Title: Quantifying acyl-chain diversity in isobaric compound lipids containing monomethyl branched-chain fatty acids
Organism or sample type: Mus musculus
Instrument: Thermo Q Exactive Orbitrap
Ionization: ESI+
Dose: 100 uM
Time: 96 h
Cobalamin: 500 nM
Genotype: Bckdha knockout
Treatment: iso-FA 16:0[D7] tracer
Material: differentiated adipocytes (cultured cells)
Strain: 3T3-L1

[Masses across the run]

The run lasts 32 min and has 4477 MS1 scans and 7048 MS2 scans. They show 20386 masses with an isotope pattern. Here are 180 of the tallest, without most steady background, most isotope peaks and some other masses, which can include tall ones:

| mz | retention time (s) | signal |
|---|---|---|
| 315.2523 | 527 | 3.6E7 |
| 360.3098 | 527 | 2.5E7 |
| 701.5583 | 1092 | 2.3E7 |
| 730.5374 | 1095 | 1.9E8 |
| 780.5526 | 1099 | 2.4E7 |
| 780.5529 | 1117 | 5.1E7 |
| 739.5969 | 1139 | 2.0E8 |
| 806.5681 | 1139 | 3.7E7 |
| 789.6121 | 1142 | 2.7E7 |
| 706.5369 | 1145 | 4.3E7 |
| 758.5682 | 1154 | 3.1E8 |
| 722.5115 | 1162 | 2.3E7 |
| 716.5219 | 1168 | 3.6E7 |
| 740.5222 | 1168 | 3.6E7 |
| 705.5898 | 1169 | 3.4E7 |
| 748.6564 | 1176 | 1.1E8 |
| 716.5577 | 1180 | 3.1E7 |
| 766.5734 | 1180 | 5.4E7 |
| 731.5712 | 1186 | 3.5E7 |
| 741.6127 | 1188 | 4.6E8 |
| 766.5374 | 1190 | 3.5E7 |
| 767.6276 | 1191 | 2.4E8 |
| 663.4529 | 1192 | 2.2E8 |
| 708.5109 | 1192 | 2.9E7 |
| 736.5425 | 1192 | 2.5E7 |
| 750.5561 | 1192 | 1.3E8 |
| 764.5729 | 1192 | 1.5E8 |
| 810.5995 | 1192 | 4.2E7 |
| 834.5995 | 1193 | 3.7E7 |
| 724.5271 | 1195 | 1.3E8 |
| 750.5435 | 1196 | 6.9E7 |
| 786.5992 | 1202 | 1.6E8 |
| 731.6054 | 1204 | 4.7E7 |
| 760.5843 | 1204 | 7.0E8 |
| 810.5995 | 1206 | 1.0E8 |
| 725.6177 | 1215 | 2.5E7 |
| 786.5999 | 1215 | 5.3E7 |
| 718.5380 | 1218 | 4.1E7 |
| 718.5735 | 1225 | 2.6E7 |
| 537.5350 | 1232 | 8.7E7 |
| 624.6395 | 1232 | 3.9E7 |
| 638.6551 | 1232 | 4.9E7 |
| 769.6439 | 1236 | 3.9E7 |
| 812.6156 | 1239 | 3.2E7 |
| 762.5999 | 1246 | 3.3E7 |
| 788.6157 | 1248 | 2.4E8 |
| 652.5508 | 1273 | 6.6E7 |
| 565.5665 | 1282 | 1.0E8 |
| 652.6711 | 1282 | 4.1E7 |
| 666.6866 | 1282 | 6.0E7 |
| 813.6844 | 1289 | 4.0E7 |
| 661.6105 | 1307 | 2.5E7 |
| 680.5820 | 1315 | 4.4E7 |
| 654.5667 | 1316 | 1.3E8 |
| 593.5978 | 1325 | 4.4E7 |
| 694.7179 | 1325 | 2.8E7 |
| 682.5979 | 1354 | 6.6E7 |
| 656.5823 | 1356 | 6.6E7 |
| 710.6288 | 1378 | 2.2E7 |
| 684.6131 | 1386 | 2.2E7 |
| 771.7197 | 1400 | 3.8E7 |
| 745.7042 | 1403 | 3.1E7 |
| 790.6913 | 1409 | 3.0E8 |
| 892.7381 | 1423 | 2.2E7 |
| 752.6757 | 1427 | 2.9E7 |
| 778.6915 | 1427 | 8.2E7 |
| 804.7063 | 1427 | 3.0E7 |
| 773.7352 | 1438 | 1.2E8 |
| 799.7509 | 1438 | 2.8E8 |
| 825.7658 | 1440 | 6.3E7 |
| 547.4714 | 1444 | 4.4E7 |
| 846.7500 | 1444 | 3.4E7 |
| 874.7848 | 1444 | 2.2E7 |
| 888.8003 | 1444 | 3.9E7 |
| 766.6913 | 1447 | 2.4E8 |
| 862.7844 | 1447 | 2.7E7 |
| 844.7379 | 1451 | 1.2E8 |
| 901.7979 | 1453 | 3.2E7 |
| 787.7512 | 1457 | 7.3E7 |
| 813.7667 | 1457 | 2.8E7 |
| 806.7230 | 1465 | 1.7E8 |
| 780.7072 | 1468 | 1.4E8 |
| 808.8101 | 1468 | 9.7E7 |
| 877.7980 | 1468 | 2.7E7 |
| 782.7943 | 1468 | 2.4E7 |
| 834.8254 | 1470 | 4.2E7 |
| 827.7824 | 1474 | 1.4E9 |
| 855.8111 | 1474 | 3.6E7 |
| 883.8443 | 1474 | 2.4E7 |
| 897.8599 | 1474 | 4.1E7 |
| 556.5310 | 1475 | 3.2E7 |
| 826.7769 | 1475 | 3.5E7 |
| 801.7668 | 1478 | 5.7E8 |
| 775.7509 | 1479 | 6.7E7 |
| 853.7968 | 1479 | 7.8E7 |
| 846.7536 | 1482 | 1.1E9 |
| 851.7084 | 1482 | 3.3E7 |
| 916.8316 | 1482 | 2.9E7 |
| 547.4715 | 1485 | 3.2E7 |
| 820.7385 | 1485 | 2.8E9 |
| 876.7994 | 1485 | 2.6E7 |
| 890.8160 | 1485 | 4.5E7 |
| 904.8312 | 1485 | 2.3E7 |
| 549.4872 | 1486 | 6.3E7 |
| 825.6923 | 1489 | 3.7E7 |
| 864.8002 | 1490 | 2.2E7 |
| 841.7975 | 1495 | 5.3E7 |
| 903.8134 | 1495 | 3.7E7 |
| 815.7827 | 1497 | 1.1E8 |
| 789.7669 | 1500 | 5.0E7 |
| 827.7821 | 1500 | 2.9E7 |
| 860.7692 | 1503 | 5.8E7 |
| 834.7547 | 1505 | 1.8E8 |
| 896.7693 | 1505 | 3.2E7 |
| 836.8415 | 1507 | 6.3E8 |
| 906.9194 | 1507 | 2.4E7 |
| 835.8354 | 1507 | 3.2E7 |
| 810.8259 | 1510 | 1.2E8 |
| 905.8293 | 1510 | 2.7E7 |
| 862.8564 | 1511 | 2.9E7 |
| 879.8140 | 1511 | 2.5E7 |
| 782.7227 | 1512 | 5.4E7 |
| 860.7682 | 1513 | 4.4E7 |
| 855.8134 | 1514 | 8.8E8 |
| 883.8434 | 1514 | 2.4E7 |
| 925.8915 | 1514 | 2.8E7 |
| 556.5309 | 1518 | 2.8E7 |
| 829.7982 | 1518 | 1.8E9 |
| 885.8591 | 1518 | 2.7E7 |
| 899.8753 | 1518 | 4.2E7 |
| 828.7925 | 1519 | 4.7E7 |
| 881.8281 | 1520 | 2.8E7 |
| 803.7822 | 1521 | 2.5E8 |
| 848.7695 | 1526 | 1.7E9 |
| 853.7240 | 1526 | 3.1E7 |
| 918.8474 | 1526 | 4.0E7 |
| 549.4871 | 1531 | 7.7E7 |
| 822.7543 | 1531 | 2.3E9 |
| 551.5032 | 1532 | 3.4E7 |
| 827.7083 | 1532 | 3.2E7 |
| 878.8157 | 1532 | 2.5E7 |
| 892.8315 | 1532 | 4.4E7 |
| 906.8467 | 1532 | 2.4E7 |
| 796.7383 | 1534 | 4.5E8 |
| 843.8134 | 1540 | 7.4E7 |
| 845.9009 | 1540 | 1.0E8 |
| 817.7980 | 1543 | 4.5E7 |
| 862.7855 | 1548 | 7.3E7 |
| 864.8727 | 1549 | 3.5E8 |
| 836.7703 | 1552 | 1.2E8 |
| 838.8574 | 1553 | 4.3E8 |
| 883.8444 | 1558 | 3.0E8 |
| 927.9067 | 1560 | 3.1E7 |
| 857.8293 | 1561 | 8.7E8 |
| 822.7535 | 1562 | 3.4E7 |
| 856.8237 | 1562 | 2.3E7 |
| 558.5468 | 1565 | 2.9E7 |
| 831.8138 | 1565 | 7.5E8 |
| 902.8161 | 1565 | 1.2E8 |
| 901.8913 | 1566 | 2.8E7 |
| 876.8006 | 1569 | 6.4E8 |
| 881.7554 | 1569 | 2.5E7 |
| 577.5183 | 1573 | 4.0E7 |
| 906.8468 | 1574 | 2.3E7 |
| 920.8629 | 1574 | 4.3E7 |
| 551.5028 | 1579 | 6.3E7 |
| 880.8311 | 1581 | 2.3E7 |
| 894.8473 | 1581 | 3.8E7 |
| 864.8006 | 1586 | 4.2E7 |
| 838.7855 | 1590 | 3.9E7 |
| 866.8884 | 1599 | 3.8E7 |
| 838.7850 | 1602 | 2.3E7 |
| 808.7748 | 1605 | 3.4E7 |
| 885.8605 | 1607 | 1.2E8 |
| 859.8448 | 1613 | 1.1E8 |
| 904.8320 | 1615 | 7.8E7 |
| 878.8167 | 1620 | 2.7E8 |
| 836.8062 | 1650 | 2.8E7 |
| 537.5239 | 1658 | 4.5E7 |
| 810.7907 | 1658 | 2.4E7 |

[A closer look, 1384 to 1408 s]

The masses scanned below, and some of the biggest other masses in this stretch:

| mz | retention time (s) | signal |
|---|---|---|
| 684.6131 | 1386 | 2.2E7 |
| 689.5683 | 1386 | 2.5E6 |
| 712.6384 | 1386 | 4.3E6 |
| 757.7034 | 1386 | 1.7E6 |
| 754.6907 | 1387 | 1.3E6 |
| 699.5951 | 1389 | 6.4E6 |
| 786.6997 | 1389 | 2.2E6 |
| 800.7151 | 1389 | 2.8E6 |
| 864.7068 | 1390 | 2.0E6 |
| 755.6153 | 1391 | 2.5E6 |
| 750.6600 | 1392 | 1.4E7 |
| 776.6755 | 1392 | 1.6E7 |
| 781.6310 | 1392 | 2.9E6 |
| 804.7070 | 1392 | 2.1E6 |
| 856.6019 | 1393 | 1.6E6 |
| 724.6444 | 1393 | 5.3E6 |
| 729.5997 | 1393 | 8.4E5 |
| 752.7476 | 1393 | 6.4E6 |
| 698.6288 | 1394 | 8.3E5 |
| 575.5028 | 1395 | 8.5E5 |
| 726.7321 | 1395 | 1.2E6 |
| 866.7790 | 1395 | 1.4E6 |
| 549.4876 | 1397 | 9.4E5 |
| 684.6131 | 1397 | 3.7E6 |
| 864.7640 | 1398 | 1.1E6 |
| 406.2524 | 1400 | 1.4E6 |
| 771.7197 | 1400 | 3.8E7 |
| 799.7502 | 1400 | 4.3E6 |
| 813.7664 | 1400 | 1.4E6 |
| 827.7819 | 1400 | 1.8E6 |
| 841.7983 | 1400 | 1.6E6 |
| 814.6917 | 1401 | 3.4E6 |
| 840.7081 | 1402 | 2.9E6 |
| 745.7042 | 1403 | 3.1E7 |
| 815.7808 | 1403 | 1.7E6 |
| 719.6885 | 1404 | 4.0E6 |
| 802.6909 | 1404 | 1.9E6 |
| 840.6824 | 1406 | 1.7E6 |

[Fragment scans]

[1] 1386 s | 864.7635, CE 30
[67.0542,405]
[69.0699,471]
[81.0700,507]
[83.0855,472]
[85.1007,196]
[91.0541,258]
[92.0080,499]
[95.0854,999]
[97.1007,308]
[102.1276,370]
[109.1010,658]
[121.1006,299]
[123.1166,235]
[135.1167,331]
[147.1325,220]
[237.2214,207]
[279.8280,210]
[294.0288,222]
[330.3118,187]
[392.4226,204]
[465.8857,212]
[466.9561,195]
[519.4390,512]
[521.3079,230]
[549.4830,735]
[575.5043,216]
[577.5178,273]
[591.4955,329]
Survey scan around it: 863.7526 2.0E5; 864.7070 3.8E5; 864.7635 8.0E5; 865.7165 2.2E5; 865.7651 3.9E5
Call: The ion is C53H102NO7+. Likely class: Glycerolipids.
Peaks:
- 591.4955 = C37H67O5+
- 577.5178 = C37H69O4+
- 575.5043 = C37H67O4+
- 519.4390 = C33H59O4+
- 392.4226 = C27H54N+
- 237.2214 = C16H29O+
- 135.1167 = C10H15+
- 123.1166 = C9H15+
- 121.1006 = C9H13+
- 109.1010 = C8H13+
- 97.1007 = C7H13+
- 95.0854 = C7H11+
- 91.0541 = C7H7+
- 85.1007 = C6H13+
- 83.0855 = C6H11+
- 81.0700 = C6H9+
- 69.0699 = C5H9+
- 67.0542 = C5H7+

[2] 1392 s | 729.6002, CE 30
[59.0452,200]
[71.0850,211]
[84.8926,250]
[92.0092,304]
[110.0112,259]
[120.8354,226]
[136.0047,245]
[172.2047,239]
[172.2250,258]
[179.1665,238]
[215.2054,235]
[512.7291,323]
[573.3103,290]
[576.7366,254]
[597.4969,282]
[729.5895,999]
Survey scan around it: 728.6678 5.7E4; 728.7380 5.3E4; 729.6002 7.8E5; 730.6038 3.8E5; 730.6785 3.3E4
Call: Ion formula probably C44H82NaO6+. This scan alone may not settle the call. Much of the strong signal is not assigned to this ion.

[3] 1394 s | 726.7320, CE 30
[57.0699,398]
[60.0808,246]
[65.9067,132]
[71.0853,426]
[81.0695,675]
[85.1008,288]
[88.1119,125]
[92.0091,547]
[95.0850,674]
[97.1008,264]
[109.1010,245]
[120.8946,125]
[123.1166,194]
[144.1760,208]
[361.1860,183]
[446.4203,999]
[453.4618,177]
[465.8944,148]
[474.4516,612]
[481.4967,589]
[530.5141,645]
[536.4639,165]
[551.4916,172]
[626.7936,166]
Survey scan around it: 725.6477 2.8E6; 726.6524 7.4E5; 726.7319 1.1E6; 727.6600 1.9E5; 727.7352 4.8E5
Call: Ion formula probably C46H96NO4+.
Peaks:
- 530.5141 = C32H68NO4+
- 481.4967 = C32H65O2+
- 474.4516 = C28H60NO4+
- 446.4203 = C26H56NO4+
- 123.1166 = C9H15+
- 109.1010 = C8H13+
- 97.1008 = C7H13+
- 95.0850 = C7H11+
- 85.1008 = C6H13+
- 81.0695 = C6H9+
- 71.0853 = C5H11+
- 57.0699 = C4H9+

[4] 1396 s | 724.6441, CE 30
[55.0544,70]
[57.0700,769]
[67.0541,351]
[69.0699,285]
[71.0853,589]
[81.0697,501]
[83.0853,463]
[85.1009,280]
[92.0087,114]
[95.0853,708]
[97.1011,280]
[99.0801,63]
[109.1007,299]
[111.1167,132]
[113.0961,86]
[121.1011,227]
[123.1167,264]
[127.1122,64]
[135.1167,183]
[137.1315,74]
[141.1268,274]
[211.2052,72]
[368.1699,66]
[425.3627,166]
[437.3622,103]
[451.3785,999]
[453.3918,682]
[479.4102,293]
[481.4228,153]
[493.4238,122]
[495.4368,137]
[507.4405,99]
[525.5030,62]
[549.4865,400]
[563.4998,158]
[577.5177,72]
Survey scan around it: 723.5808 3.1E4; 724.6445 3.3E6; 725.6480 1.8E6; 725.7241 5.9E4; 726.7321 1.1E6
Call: triacylglycerol; TG 41:1; C44H82O6; [M+NH4]+.
Peaks:
- 577.5177 = C37H69O4+
- 563.4998 = C36H67O4+
- 549.4865 = C35H65O4+
- 507.4405 = C32H59O4+
- 493.4238 = C31H57O4+
- 481.4228 = C30H57O4+
- 479.4102 = C30H55O4+
- 453.3918 = C28H53O4+
- 451.3785 = C28H51O4+
- 437.3622 = C27H49O4+
- 425.3627 = C26H49O4+
- 211.2052 = C14H27O+
- 141.1268 = C9H17O+
- 137.1315 = C10H17+
- 135.1167 = C10H15+
- 127.1122 = C8H15O+
- 123.1167 = C9H15+
- 121.1011 = C9H13+
- 113.0961 = C7H13O+
- 111.1167 = C8H15+
- 109.1007 = C8H13+
- 99.0801 = C6H11O+
- 97.1011 = C7H13+
- 95.0853 = C7H11+
- 85.1009 = C6H13+
- 83.0853 = C6H11+
- 81.0697 = C6H9+
- 71.0853 = C5H11+
- 69.0699 = C5H9+
- 67.0541 = C5H7+
- 57.0700 = C4H9+
- 55.0544 = C4H7+

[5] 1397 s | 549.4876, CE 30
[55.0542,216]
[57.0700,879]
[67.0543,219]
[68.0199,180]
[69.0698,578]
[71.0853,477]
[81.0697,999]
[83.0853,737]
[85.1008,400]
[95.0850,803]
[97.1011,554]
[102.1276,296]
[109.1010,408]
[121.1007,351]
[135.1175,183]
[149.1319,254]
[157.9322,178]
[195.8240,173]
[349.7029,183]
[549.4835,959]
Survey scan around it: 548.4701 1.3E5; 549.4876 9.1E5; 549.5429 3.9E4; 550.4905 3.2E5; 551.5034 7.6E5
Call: The ion is C35H65O4+. Likely class: Glycerolipids.
Peaks:
- 549.4835 = C35H65O4+ precursor
- 149.1319 = C11H17+
- 121.1007 = C9H13+
- 109.1010 = C8H13+
- 97.1011 = C7H13+
- 95.0850 = C7H11+
- 85.1008 = C6H13+
- 83.0853 = C6H11+
- 81.0697 = C6H9+
- 71.0853 = C5H11+
- 69.0698 = C5H9+
- 67.0543 = C5H7+
- 57.0700 = C4H9+
- 55.0542 = C4H7+

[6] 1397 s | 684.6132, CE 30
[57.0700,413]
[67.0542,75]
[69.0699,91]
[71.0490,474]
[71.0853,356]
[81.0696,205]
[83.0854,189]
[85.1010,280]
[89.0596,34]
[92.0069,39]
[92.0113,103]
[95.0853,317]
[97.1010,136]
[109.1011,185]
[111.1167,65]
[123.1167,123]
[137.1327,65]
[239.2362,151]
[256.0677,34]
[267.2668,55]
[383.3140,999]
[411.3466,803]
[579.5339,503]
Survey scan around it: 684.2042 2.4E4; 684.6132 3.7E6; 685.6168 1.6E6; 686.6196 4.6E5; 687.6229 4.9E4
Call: C41H82NO6+; most likely C41H78O6 as [M+NH4]+. No structure assigned. Likely class: Glycerolipids.
Peaks:
- 579.5339 = C37H71O4+
- 411.3466 = C25H47O4+
- 383.3140 = C23H43O4+
- 267.2668 = C18H35O+
- 239.2362 = C16H31O+
- 137.1327 = C10H17+
- 123.1167 = C9H15+
- 111.1167 = C8H15+
- 109.1011 = C8H13+
- 97.1010 = C7H13+
- 95.0853 = C7H11+
- 85.1010 = C6H13+
- 83.0854 = C6H11+
- 81.0696 = C6H9+
- 71.0853 = C5H11+
- 71.0490 = C4H7O+
- 69.0699 = C5H9+
- 67.0542 = C5H7+
- 57.0700 = C4H9+

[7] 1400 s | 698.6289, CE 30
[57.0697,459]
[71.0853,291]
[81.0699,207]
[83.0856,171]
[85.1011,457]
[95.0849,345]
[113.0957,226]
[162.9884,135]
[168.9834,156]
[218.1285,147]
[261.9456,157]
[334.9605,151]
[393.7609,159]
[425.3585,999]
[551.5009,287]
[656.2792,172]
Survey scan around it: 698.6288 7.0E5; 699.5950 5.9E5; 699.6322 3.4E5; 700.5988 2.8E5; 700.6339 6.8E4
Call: The ion is C42H84NO6+. Likely class: Glycerolipids.
Peaks:
- 551.5009 = C35H67O4+
- 113.0957 = C7H13O+
- 95.0849 = C7H11+
- 85.1011 = C6H13+
- 83.0856 = C6H11+
- 81.0699 = C6H9+
- 71.0853 = C5H11+
- 57.0697 = C4H9+

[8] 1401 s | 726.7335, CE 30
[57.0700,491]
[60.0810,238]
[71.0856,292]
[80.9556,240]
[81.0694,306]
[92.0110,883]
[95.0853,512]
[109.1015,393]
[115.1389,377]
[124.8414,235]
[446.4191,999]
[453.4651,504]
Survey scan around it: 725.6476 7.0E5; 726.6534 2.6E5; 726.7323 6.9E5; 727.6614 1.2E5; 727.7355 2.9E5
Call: Ion formula probably C46H96NO4+.
Peaks:
- 453.4651 = C30H61O2+
- 446.4191 = C26H56NO4+
- 109.1015 = C8H13+
- 95.0853 = C7H11+
- 81.0694 = C6H9+
- 71.0856 = C5H11+
- 57.0700 = C4H9+

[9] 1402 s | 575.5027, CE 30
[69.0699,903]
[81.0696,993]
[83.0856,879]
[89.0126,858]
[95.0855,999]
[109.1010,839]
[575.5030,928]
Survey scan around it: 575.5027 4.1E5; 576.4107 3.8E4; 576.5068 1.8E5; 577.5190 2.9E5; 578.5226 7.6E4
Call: Ion formula probably C37H67O4+.
Peaks:
- 575.5030 = C37H67O4+ precursor
- 109.1010 = C8H13+
- 95.0855 = C7H11+
- 83.0856 = C6H11+
- 81.0696 = C6H9+
- 69.0699 = C5H9+

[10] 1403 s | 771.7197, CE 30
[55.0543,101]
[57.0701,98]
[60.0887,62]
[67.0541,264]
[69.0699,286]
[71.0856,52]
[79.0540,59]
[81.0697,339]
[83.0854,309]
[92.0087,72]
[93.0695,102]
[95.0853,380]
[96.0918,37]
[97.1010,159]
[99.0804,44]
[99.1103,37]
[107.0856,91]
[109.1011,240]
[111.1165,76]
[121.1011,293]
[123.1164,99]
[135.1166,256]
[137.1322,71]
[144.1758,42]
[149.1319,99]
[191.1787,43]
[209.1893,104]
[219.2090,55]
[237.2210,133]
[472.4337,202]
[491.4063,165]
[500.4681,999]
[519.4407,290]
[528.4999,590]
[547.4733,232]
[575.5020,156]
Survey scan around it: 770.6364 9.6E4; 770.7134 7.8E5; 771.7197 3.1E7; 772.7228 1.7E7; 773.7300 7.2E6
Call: Fragments with one fitting formula: 149.1319 C11H17+, 137.1322 C10H17+, 135.1166 C10H15+, 123.1164 C9H15+, 121.1011 C9H13+, 111.1165 C8H15+, 109.1011 C8H13+, 107.0856 C8H11+, 97.1010 C7H13+, 95.0853 C7H11+, 93.0695 C7H9+, 83.0854 C6H11+, 81.0697 C6H9+, 79.0540 C6H7+, 71.0856 C5H11+, 69.0699 C5H9+, 67.0541 C5H7+, 57.0701 C4H9+, 55.0543 C4H7+.

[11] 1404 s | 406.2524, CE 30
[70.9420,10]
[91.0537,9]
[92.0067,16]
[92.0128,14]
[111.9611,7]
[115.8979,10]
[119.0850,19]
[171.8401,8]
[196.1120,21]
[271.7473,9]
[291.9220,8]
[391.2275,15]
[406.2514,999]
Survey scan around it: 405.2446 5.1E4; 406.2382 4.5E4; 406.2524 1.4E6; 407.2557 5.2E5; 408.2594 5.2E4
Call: The ion is C30H32N+. This scan alone may not settle the call.

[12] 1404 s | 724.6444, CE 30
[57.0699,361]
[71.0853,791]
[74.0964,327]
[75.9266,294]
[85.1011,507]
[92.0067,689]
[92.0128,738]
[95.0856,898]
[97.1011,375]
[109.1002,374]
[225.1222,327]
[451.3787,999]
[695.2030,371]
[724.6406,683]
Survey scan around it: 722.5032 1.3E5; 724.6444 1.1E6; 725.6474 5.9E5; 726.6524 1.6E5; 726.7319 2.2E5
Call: Ion formula probably C44H86NO6+.
Peaks:
- 724.6406 = C44H86NO6+ precursor
- 451.3787 = C28H51O4+
- 109.1002 = C8H13+
- 97.1011 = C7H13+
- 95.0856 = C7H11+
- 85.1011 = C6H13+
- 71.0853 = C5H11+
- 57.0699 = C4H9+

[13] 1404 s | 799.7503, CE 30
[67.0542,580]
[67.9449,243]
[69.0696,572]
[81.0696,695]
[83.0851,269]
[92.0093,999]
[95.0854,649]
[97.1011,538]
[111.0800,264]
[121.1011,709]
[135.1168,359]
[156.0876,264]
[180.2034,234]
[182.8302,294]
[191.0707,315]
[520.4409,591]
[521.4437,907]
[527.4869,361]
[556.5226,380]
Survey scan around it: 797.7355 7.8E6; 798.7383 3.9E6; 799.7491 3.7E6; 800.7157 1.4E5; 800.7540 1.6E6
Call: Fragments with one fitting formula: 135.1168 C10H15+, 121.1011 C9H13+, 111.0800 C7H11O+, 97.1011 C7H13+, 95.0854 C7H11+, 83.0851 C6H11+, 81.0696 C6H9+, 69.0696 C5H9+, 67.0542 C5H7+.

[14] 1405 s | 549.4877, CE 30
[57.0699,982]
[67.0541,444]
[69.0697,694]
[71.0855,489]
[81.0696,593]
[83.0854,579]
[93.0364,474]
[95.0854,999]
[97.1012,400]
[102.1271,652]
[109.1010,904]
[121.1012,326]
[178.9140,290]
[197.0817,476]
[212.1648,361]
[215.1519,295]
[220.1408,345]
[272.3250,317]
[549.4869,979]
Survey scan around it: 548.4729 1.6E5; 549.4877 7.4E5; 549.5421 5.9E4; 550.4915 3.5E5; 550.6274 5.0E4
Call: Ion formula probably C35H65O4+.
Peaks:
- 549.4869 = C35H65O4+ precursor
- 121.1012 = C9H13+
- 109.1010 = C8H13+
- 97.1012 = C7H13+
- 95.0854 = C7H11+
- 83.0854 = C6H11+
- 81.0696 = C6H9+
- 71.0855 = C5H11+
- 69.0697 = C5H9+
- 67.0541 = C5H7+
- 57.0699 = C4H9+

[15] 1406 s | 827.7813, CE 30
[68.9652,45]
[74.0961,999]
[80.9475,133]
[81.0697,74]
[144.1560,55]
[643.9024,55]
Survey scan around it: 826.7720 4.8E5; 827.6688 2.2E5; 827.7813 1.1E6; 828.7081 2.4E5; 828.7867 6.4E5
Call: Fragments with one fitting formula: 81.0697 C6H9+, 74.0961 C4H12N+.

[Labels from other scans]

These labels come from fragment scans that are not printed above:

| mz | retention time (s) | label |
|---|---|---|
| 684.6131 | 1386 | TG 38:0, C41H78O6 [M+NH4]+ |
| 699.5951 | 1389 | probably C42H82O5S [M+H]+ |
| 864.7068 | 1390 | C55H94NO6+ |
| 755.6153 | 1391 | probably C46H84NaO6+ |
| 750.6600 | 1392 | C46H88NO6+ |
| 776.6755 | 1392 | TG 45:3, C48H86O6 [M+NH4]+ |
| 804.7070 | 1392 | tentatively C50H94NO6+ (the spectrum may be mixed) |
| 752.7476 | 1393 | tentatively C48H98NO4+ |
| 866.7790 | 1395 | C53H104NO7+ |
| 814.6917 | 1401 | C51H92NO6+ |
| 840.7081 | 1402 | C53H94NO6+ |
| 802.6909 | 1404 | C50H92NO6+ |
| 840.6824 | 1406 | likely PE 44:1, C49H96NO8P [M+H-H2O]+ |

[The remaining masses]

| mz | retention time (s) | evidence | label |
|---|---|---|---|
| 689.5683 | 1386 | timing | probably [M+Na]+ of the molecule that gives 684.6131 (TG 38:0) |
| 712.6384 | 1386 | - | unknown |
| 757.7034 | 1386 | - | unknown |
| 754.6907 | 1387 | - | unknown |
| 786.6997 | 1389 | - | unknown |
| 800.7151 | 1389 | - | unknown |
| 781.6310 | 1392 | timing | probably [M+Na]+ of the molecule that gives 776.6755 (TG 45:3) |
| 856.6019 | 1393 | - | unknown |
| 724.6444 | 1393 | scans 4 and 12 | TG 41:1, C44H82O6 [M+NH4]+ |
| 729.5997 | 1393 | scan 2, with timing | probably [M+Na]+ of the molecule that gives 724.6444 (TG 41:1) |
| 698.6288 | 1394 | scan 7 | C42H84NO6+ |
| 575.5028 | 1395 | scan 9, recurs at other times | tentatively C37H67O4+ (perhaps background, or a peak's tail) |
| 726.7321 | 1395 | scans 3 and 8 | tentatively C46H96NO4+ |
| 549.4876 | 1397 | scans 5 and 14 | C35H65O4+ |
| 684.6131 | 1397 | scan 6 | probably C41H78O6 [M+NH4]+ |
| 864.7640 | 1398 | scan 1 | C53H102NO7+ |
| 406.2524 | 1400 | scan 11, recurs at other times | probably C30H32N+ (perhaps background, or a peak's tail) |
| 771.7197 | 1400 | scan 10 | unknown |
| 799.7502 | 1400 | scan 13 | unknown |
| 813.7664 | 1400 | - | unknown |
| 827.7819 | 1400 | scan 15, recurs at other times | unknown (perhaps background, or a peak's tail) |
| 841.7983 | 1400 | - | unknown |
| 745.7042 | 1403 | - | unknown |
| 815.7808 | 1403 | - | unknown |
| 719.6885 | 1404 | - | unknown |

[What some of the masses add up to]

- At 1386 s, 2 masses probably come from one molecule, TG 38:0 (C41H78O6): 684.6131 [M+NH4]+ and 689.5683 [M+Na]+.
- At 1392 s, 2 masses probably come from one molecule, TG 45:3 (C48H86O6): 776.6755 [M+NH4]+ and 781.6310 [M+Na]+.
- At 1393 s, 2 masses probably come from one molecule, TG 41:1 (C44H82O6): 724.6444 [M+NH4]+ and 729.5997 [M+Na]+.